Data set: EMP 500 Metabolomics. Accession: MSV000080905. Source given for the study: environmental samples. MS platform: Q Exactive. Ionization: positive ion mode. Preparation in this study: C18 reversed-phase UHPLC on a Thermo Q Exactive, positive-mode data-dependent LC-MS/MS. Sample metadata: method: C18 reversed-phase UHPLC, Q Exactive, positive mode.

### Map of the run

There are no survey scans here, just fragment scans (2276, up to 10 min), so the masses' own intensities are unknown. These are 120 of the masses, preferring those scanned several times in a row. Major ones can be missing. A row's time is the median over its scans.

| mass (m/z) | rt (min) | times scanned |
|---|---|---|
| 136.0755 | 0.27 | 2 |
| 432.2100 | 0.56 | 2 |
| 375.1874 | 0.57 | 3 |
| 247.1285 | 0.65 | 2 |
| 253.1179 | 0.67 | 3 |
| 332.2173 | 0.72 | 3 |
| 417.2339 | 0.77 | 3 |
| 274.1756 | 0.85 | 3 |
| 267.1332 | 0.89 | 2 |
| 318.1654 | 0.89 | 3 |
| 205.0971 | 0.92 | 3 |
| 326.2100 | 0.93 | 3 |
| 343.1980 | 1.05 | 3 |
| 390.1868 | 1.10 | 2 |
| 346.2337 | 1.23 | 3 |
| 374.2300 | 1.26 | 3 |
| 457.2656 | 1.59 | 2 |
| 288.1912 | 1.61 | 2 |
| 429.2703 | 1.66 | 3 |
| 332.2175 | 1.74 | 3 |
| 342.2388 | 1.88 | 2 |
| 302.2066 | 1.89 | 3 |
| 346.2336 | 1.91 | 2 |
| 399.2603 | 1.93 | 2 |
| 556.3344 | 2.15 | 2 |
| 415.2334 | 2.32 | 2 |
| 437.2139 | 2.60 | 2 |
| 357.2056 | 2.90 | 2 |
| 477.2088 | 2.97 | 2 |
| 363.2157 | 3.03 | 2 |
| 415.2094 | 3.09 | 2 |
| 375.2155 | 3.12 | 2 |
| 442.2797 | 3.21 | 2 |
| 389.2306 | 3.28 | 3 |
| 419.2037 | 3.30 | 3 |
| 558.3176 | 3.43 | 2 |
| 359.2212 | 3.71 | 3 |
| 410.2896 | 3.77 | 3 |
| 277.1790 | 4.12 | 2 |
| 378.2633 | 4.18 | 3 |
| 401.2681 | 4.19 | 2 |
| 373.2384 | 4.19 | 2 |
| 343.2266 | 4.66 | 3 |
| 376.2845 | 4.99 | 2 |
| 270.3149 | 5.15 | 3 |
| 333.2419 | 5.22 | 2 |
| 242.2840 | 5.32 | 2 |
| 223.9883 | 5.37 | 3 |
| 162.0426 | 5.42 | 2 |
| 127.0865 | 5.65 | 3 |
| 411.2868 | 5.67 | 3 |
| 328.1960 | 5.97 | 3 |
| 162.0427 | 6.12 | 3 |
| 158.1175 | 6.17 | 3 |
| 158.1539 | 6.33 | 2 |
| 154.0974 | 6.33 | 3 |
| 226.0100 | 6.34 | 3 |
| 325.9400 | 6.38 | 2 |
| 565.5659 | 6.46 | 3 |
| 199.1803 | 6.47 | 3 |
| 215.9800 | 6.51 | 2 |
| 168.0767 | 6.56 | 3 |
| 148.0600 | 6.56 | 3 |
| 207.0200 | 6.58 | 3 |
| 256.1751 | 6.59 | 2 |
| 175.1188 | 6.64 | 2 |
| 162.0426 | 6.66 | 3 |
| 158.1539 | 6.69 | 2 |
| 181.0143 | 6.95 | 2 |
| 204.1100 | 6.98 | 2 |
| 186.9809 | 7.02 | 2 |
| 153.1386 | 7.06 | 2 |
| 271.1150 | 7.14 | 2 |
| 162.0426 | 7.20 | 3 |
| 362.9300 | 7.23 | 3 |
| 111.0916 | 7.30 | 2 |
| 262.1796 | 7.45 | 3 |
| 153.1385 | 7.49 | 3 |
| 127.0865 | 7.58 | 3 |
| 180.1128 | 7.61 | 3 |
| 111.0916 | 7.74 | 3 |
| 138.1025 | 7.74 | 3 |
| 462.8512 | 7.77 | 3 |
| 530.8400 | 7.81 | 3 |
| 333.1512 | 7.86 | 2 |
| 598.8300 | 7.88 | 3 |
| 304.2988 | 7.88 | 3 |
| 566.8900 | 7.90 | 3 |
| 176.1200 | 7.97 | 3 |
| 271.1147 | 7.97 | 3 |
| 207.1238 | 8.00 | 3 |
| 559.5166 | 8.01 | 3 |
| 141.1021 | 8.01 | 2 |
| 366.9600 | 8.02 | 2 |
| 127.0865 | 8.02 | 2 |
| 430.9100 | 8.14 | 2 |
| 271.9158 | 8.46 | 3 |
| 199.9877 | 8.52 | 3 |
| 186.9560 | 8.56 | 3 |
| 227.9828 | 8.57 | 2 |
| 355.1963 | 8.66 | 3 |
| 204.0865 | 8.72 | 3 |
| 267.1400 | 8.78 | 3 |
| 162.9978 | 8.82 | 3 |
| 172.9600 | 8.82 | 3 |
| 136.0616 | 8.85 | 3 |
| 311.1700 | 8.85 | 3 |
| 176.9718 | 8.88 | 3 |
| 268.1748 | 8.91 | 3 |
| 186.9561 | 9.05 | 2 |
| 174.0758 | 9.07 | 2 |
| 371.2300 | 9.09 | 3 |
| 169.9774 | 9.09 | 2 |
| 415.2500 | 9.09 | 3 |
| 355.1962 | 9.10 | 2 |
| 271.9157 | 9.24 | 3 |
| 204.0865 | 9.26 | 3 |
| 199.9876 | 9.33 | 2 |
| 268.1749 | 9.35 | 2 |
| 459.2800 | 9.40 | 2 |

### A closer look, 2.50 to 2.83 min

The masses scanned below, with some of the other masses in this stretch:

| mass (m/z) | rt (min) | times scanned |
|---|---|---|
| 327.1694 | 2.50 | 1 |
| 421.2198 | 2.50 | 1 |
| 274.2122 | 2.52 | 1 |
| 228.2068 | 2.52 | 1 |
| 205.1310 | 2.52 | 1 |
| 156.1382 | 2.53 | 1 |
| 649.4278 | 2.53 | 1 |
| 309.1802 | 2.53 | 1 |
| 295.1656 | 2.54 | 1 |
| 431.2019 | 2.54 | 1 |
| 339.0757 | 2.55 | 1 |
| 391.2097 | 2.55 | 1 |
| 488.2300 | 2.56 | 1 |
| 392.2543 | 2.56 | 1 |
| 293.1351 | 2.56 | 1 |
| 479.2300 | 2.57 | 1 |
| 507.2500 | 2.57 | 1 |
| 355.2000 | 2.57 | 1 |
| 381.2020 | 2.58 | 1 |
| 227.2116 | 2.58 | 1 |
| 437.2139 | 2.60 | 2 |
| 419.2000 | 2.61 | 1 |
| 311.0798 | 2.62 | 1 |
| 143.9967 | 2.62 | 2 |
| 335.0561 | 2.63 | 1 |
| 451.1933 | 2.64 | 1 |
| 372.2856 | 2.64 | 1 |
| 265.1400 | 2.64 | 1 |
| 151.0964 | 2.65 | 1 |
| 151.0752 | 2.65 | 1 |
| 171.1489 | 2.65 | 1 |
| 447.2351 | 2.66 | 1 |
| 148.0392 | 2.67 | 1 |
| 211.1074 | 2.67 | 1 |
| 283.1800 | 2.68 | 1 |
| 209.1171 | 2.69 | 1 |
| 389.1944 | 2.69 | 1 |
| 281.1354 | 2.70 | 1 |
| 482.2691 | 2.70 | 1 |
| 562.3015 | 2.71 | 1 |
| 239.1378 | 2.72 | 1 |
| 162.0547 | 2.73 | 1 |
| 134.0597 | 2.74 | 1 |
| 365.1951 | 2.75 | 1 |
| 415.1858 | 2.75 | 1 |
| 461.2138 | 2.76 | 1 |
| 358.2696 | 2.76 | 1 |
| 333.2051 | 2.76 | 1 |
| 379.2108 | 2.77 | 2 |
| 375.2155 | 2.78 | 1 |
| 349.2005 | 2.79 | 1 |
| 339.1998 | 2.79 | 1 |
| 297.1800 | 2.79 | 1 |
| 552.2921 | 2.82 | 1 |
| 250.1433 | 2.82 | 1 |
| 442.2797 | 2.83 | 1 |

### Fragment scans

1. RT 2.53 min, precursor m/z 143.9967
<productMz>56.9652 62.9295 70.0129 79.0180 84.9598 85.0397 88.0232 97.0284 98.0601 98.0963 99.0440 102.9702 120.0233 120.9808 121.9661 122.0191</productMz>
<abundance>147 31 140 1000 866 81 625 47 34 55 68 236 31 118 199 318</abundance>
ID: Small ions: 79.0180 C5H3O+. Formula: undetermined. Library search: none.

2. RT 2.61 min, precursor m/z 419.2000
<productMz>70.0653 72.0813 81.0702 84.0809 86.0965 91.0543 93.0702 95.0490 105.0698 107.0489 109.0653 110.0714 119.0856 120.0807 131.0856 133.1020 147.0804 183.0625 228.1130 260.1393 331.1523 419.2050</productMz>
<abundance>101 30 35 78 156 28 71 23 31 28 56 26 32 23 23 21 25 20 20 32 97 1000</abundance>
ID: Small ions: 131.0856 C10H11+, 120.0807 C8H10N+, 119.0856 C9H11+, 109.0653 C7H9O+, 107.0489 C7H7O+, 105.0698 C8H9+, 95.0490 C6H7O+, 93.0702 C7H9+, 91.0543 C7H7+, 86.0965 C5H12N+, 84.0809 C5H10N+, 81.0702 C6H9+, 72.0813 C4H10N+, 70.0653 C4H8N+. Formula: undetermined. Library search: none.

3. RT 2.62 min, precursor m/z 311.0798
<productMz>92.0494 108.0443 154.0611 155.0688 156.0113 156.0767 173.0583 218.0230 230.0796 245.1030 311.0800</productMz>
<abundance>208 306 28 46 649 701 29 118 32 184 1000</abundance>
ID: Sulfadimethoxine, C12H14N4O4S, [M+H]+, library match (level 2). SMILES COc1cc(NS(=O)(=O)c2ccc(N)cc2)nc(OC)n1 The spectrum does not separate it from Sulfadoxine (COc1ncnc(NS(=O)(=O)c2ccc(N)cc2)c1OC).
Peaks: 92.0494 C6H6N+; 108.0443 C6H6NO+; 154.0611 C6H8N3O2+; 156.0113 C6H6NO2S+; 156.0767 C6H10N3O2+; 218.0230 C6H8N3O4S+ loss of C6H7N; 245.1030 C12H13N4O2+ loss of H2O2S; 311.0800 precursor

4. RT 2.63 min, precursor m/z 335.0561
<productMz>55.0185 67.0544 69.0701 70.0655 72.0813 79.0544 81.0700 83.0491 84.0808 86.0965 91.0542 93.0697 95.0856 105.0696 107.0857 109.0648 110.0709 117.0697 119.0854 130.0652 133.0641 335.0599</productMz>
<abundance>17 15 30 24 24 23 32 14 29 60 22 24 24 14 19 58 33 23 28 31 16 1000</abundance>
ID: Small ions: 130.0652 C9H8N+, 119.0854 C9H11+, 117.0697 C9H9+, 110.0709 C5H8N3+, 109.0648 C7H9O+, 107.0857 C8H11+, 105.0696 C8H9+, 95.0856 C7H11+, 93.0697 C7H9+, 91.0542 C7H7+, 86.0965 C5H12N+, 84.0808 C5H10N+, 83.0491 C5H7O+, 81.0700 C6H9+, 79.0544 C6H7+, 72.0813 C4H10N+, 70.0655 C4H8N+, 69.0701 C5H9+, 67.0544 C5H7+. Formula: undetermined. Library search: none.

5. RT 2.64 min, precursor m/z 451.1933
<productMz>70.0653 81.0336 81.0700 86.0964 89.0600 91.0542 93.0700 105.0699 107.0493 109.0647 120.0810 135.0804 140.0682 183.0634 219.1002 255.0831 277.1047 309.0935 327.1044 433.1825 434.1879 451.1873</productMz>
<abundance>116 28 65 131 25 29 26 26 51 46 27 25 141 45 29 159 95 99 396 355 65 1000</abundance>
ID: Neutral losses: H2O to 433.1825. Small ions: 135.0804 C9H11O+, 120.0810 C8H10N+, 109.0647 C7H9O+, 107.0493 C7H7O+, 105.0699 C8H9+, 93.0700 C7H9+, 91.0542 C7H7+, 89.0600 C4H9O2+, 86.0964 C5H12N+, 81.0700 C6H9+, 81.0336 C5H5O+, 70.0653 C4H8N+. Formula: undetermined. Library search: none.

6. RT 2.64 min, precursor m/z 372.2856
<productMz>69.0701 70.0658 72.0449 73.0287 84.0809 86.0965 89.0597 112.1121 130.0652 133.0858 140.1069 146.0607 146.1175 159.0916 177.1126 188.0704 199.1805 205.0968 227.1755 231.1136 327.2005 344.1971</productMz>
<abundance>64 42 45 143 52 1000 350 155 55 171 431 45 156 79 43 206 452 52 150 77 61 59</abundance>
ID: Tentative composition C19H38N3O4+.
Peaks: 69.0701 C5H9+; 70.0658 C4H8N+; 72.0449 C3H6NO+; 73.0287 C3H5O2+; 84.0809 C5H10N+; 86.0965 C5H12N+; 112.1121 C7H14N+; 130.0652 C9H8N+; 140.1069 C8H14NO+; 146.0607 C9H8NO+; 146.1175 C7H16NO2+; 159.0916 C10H11N2+; 188.0704 C11H10NO2+; 199.1805 C11H23N2O+; 227.1755 C12H23N2O2+

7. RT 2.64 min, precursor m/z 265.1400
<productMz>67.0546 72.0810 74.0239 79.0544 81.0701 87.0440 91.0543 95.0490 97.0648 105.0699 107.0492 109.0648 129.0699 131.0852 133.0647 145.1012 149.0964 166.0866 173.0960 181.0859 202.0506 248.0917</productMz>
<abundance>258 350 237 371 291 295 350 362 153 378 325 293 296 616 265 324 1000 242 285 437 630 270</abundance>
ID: Small ions: 109.0648 C7H9O+, 97.0648 C6H9O+, 95.0490 C6H7O+, 87.0440 C4H7O2+, 81.0701 C6H9+, 79.0544 C6H7+, 74.0239 C2H4NO2+, 72.0810 C4H10N+, 67.0546 C5H7+. Formula: undetermined. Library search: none.

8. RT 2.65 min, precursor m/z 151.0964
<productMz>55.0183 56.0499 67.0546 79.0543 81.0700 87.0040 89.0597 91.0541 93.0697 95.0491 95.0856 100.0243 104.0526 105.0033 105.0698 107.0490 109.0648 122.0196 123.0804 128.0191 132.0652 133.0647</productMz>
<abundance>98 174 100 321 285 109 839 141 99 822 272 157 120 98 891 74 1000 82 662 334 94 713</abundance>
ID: Tentative composition C6H15O4+. Some main peaks are unassigned, so the spectrum may be mixed.

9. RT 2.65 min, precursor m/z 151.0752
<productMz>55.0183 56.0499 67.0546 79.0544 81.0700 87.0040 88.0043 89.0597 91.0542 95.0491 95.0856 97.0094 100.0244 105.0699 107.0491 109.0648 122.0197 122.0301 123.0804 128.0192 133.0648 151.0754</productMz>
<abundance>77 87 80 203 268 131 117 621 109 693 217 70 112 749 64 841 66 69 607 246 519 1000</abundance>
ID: Composition C9H11O2+; not identified further.
Peaks: 55.0183 C3H3O+ loss of C6H8O; 67.0546 C5H7+ loss of C4H4O2; 79.0544 C6H7+ loss of C3H4O2; 81.0700 C6H9+ loss of C3H2O2; 91.0542 C7H7+ loss of C2H4O2; 95.0491 C6H7O+ loss of C3H4O; 95.0856 C7H11+ loss of C2O2; 105.0699 C8H9+ loss of CH2O2; 107.0491 C7H7O+ loss of C2H4O; 109.0648 C7H9O+ loss of C2H2O; 123.0804 C8H11O+ loss of CO; 133.0648 C9H9O+ loss of H2O; 151.0754 precursor

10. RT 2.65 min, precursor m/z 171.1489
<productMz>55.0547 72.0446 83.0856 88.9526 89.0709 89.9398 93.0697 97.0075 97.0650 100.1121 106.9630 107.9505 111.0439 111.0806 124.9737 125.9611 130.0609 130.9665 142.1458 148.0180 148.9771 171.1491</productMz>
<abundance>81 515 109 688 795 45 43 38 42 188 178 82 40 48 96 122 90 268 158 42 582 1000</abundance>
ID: Ion C9H19N2O+, likely [M+H]+ of C9H18N2O; structure open.

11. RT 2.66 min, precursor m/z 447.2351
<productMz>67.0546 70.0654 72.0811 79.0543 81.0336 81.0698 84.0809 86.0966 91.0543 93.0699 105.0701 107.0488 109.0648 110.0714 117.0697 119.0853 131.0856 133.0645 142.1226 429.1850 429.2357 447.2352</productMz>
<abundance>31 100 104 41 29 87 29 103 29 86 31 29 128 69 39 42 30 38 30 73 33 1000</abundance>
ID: Small ions: 142.1226 C8H16NO+, 131.0856 C10H11+, 119.0853 C9H11+, 117.0697 C9H9+, 110.0714 C5H8N3+, 109.0648 C7H9O+, 107.0488 C7H7O+, 105.0701 C8H9+, 93.0699 C7H9+, 91.0543 C7H7+, 86.0966 C5H12N+, 84.0809 C5H10N+, 81.0698 C6H9+, 81.0336 C5H5O+, 79.0543 C6H7+, 72.0811 C4H10N+, 70.0654 C4H8N+, 67.0546 C5H7+. Formula: undetermined. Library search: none.

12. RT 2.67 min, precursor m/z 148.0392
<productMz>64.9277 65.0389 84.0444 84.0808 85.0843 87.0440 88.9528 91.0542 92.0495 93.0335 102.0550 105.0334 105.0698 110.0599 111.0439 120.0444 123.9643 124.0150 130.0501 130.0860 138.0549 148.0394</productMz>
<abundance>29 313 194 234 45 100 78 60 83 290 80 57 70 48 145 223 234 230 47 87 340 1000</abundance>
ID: Ion C8H6NO2+, likely [M+H]+ of C8H5NO2; structure open.

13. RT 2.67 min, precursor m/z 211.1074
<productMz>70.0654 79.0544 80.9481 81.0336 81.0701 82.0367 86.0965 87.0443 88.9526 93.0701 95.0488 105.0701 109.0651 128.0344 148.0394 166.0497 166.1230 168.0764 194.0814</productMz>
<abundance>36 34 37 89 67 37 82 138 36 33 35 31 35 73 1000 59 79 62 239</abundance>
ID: Ion C10H15N2O3+, likely [M+NH4]+ of C10H11NO3; structure open.
Peaks: 81.0336 C5H5O+; 81.0701 C6H9+; 86.0965 C5H12N+; 87.0443 C4H7O2+; 128.0344 C5H6NO3+ loss of C5H9N; 148.0394 C8H6NO2+; 166.0497 C8H8NO3+ loss of C2H7N; 194.0814 C10H12NO3+ loss of NH3

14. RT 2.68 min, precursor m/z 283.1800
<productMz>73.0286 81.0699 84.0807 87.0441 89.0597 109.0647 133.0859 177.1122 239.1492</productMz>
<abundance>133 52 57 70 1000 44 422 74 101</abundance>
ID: Small ions: 133.0859 C6H13O3+, 89.0597 C4H9O2+, 84.0807 C5H10N+, 81.0699 C6H9+, 73.0286 C3H5O2+. Formula: undetermined. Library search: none.

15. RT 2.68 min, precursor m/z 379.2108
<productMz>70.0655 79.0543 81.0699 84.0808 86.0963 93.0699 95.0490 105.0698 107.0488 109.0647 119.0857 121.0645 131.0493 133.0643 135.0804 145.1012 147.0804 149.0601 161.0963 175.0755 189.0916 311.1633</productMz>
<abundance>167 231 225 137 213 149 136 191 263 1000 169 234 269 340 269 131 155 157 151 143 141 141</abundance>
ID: Small ions: 145.1012 C11H13+, 135.0804 C9H11O+, 121.0645 C8H9O+, 119.0857 C9H11+, 109.0647 C7H9O+, 107.0488 C7H7O+, 105.0698 C8H9+, 95.0490 C6H7O+, 93.0699 C7H9+, 86.0963 C5H12N+, 84.0808 C5H10N+, 81.0699 C6H9+, 79.0543 C6H7+, 70.0655 C4H8N+. Formula: undetermined. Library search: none.

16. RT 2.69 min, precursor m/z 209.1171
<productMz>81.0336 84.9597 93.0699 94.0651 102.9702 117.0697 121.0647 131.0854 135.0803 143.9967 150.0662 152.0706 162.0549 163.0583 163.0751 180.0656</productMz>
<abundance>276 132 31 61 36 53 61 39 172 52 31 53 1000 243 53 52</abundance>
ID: Tentative composition C12H17O3+. Some main peaks are unassigned, so the spectrum may be mixed.

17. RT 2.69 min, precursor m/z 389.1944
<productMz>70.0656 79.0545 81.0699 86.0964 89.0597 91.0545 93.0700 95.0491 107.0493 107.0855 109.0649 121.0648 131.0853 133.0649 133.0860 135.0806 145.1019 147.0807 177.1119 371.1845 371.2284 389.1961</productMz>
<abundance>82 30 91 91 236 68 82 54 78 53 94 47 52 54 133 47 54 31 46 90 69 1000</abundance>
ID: Neutral losses: H2O to 371.1845. Small ions: 135.0806 C9H11O+, 133.0860 C6H13O3+, 131.0853 C10H11+, 121.0648 C8H9O+, 109.0649 C7H9O+, 107.0855 C8H11+, 107.0493 C7H7O+, 95.0491 C6H7O+, 93.0700 C7H9+, 91.0545 C7H7+, 89.0597 C4H9O2+, 86.0964 C5H12N+, 81.0699 C6H9+, 79.0545 C6H7+, 70.0656 C4H8N+. Formula: undetermined. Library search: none.

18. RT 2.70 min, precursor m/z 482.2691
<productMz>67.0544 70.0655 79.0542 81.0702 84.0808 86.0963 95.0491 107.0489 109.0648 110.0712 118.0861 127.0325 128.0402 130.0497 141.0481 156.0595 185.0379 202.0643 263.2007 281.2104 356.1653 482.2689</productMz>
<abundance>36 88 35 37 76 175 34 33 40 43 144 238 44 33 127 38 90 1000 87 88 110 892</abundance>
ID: Small ions: 118.0861 C5H12NO2+, 86.0963 C5H12N+, 84.0808 C5H10N+, 70.0655 C4H8N+. Formula: undetermined. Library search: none.

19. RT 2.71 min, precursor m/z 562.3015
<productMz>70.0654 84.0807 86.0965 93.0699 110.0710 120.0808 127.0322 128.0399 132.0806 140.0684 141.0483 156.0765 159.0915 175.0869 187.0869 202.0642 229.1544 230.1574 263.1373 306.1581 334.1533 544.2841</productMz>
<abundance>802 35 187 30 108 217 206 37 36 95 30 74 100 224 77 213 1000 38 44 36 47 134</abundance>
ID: Ion C31H40N5O5+, likely [M+H]+ of C31H39N5O5; structure open.
Peaks: 70.0654 C4H8N+; 86.0965 C5H12N+; 110.0710 C5H8N3+; 120.0808 C8H10N+; 156.0765 C6H10N3O2+; 159.0915 C10H11N2+; 175.0869 C10H11N2O+; 187.0869 C11H11N2O+; 202.0642 C15H8N+; 229.1544 C11H21N2O3+
Candidates for C31H39N5O5 [M+H]+, with the chance of each: CCC(C)C(NC(=O)C1CCCN1C(=O)C(Cc1c[nH]c2ccccc12)NC(=O)C(N)Cc1ccccc1)C(=O)O (in silico) (0.06); CC(C)CC(N)C(=O)NC(Cc1c[nH]c2ccccc12)C(=O)N1CCCC1C(=O)NC(Cc1ccccc1)C(=O)O (0.05); CC(C)CC(NC(=O)C1CCCN1C(=O)C(Cc1c[nH]c2ccccc12)NC(=O)C(N)Cc1ccccc1)C(=O)O (in silico) (0.04); not listed (0.85)

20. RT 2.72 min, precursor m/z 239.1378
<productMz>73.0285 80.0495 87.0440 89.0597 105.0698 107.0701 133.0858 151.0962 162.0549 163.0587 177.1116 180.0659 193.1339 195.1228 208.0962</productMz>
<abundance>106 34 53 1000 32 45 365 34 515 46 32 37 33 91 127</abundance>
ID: Ion C12H19N2O3+, likely [M+H]+ of C12H18N2O3; structure open.
Peaks: 73.0285 C3H5O2+; 87.0440 C4H7O2+; 107.0701 C4H11O3+; 162.0549 C9H8NO2+; 208.0962 C11H14NO3+ loss of CH5N
Candidates for C12H18N2O3 [M+H]+, with the chance of each: Secobarbital, C=CCC1(C(C)CCC)C(O)=NC(=O)N=C1O (0.14); not listed (0.86)

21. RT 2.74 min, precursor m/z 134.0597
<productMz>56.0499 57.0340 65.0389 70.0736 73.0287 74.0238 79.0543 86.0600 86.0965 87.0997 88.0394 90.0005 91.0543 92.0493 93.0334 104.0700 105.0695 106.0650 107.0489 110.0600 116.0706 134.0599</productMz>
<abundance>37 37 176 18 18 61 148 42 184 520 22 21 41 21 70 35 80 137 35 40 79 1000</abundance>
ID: Tentative composition C8H8NO+. Possibly formed in the source.

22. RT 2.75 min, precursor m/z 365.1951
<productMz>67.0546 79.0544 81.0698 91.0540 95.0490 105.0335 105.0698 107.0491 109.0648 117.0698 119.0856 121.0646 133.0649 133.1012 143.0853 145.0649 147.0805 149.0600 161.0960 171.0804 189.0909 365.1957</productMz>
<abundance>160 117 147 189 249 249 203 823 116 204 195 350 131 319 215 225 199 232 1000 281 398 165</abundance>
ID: Ion C20H29O6+, likely [M+H]+ of C20H28O6; structure open.
Peaks: 67.0546 C5H7+; 79.0544 C6H7+; 81.0698 C6H9+; 91.0540 C7H7+; 95.0490 C6H7O+; 105.0335 C7H5O+; 105.0698 C8H9+; 107.0491 C7H7O+; 109.0648 C7H9O+; 117.0698 C9H9+; 119.0856 C9H11+; 121.0646 C8H9O+; 133.0649 C9H9O+; 133.1012 C10H13+; 143.0853 C11H11+; 145.0649 C10H9O+; 147.0805 C10H11O+; 149.0600 C9H9O2+; 161.0960 C11H13O+; 171.0804 C12H11O+; 189.0909 C12H13O2+; 365.1957 precursor

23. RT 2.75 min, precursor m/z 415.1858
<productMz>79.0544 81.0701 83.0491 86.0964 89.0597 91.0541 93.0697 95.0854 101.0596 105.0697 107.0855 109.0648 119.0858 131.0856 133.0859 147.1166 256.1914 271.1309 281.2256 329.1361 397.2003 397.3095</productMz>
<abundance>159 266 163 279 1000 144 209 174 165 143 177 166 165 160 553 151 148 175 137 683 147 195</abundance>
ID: Small ions: 147.1166 C11H15+, 133.0859 C6H13O3+, 131.0856 C10H11+, 119.0858 C9H11+, 109.0648 C7H9O+, 107.0855 C8H11+, 105.0697 C8H9+, 101.0596 C5H9O2+, 95.0854 C7H11+, 93.0697 C7H9+, 91.0541 C7H7+, 89.0597 C4H9O2+, 86.0964 C5H12N+, 83.0491 C5H7O+, 81.0701 C6H9+, 79.0544 C6H7+. Formula: undetermined. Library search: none.

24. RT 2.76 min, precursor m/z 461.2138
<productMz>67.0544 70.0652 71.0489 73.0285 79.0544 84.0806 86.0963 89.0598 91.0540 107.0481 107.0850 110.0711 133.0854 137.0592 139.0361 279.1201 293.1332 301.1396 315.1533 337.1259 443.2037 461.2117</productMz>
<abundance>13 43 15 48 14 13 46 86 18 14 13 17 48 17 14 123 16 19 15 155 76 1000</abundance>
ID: Neutral losses: H2O to 443.2037. Tentative formulas, best first: C21H29N6O6+ 0.76. If right, neutral C21H28N6O6, [M+H]+. If C21H29N6O6+: assigned ions: 443.2037 C21H27N6O5+, 337.1259 C13H17N6O5+, 279.1201 C11H15N6O3+, 137.0592 C8H9O2+, 110.0711 C5H8N3+, 107.0850 C8H11+, 91.0540 C7H7+, 86.0963 C5H12N+, 84.0806 C5H10N+, 79.0544 C6H7+, 73.0285 C3H5O2+, 71.0489 C4H7O+, 70.0652 C4H8N+, 67.0544 C5H7+. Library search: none.

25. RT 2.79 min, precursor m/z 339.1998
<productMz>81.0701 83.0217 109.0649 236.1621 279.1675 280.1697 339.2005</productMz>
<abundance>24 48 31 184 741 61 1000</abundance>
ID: Tentative composition C14H28N4NaO4+.
Peaks: 109.0649 C7H9O+; 236.1621 C12H23NNaO2+; 279.1675 C13H24N2NaO3+ loss of CH4N2O; 339.2005 precursor
Candidates for C14H28N4O4 [M+Na]+, with the chance of each: CC1(C)COC(CCNC(CCCN=C(N)N)C(=O)O)OC1 (0.07); CCCCCC(O)CC(=O)NC(CCCNC(=N)N)C(=O)O (in silico) (0.03); CC(C)CCC(O)CC(=O)NC(CCCNC(=N)N)C(=O)O (in silico) (0.03); not listed (0.87)

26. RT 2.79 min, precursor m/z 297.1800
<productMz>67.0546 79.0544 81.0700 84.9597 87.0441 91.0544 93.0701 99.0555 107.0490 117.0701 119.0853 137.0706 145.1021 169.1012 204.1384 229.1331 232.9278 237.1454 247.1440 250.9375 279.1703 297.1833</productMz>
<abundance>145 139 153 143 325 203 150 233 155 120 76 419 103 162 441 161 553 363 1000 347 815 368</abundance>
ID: Tentative composition C15H25N2O4+.
Peaks: 67.0546 C5H7+; 79.0544 C6H7+; 81.0700 C6H9+; 87.0441 C4H7O2+; 91.0544 C7H7+; 93.0701 C7H9+; 99.0555 C4H7N2O+; 107.0490 C7H7O+; 117.0701 C9H9+; 119.0853 C9H11+; 137.0706 C7H9N2O+; 145.1021 C11H13+; 169.1012 C13H13+; 204.1384 C13H18NO+ loss of C2H7NO3; 229.1331 C14H17N2O+; 247.1440 C14H19N2O2+; 279.1703 C15H23N2O3+ loss of H2O; 297.1833 precursor
Candidates for C15H24N2O4 [M+H]+, with the chance of each: CC1CCC2C(C)C(=O)N(N)C3OC4(C)CCC1C23OO4 (0.39); not listed (0.61)

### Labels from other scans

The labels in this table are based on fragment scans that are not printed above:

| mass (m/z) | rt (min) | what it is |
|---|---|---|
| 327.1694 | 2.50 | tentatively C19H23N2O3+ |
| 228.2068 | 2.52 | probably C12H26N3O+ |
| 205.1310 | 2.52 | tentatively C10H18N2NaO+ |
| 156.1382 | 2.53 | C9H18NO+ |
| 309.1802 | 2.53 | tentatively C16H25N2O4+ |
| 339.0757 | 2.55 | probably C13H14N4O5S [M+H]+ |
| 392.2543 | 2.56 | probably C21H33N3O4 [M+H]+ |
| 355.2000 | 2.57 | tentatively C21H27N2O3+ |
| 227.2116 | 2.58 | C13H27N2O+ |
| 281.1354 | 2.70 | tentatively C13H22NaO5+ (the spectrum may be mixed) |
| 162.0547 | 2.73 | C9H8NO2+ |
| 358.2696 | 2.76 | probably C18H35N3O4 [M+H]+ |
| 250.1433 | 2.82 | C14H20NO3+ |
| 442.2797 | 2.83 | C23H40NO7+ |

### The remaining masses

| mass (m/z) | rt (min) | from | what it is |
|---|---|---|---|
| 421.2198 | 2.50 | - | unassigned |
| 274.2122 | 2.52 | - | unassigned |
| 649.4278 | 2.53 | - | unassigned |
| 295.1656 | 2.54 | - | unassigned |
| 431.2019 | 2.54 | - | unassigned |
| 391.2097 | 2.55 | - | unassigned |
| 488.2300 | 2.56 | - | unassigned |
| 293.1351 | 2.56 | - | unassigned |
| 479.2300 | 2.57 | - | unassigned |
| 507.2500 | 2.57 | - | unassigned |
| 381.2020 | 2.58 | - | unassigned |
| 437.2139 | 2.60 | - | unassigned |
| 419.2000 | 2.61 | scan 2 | unassigned |
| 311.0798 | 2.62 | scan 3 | putatively Sulfadimethoxine or an isomer, C12H14N4O4S [M+H]+, often an added standard |
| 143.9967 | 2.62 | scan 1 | unassigned |
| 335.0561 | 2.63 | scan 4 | unassigned |
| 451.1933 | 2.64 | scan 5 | unassigned |
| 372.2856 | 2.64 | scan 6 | tentatively C19H38N3O4+ |
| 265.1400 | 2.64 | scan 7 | unassigned |
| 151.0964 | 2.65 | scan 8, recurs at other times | tentatively C6H15O4+ (the spectrum may be mixed) (perhaps background, or a peak's tail) |
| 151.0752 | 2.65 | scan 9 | C9H11O2+ |
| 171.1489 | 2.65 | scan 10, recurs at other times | probably C9H18N2O [M+H]+ (perhaps background, or a peak's tail) |
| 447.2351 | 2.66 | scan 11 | unassigned |
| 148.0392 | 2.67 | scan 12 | probably C8H5NO2 [M+H]+ |
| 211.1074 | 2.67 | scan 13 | probably C10H11NO3 [M+NH4]+ |
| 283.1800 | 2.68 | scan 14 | unassigned |
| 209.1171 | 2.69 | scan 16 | tentatively C12H17O3+ (the spectrum may be mixed) |
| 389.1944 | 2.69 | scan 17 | unassigned |
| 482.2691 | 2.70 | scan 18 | unassigned |
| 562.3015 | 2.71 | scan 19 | probably C31H39N5O5 [M+H]+ |
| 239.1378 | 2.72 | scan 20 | probably C12H18N2O3 [M+H]+ |
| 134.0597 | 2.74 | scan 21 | tentatively C8H8NO+ |
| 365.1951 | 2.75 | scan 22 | probably C20H28O6 [M+H]+ |
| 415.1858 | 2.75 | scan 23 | unassigned |
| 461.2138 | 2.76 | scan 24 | unassigned |
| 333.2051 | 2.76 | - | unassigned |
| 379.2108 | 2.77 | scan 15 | unassigned |
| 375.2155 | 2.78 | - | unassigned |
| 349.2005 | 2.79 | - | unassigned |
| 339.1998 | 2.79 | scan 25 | tentatively C14H28N4NaO4+ |
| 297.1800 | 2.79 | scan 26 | tentatively C15H25N2O4+ |
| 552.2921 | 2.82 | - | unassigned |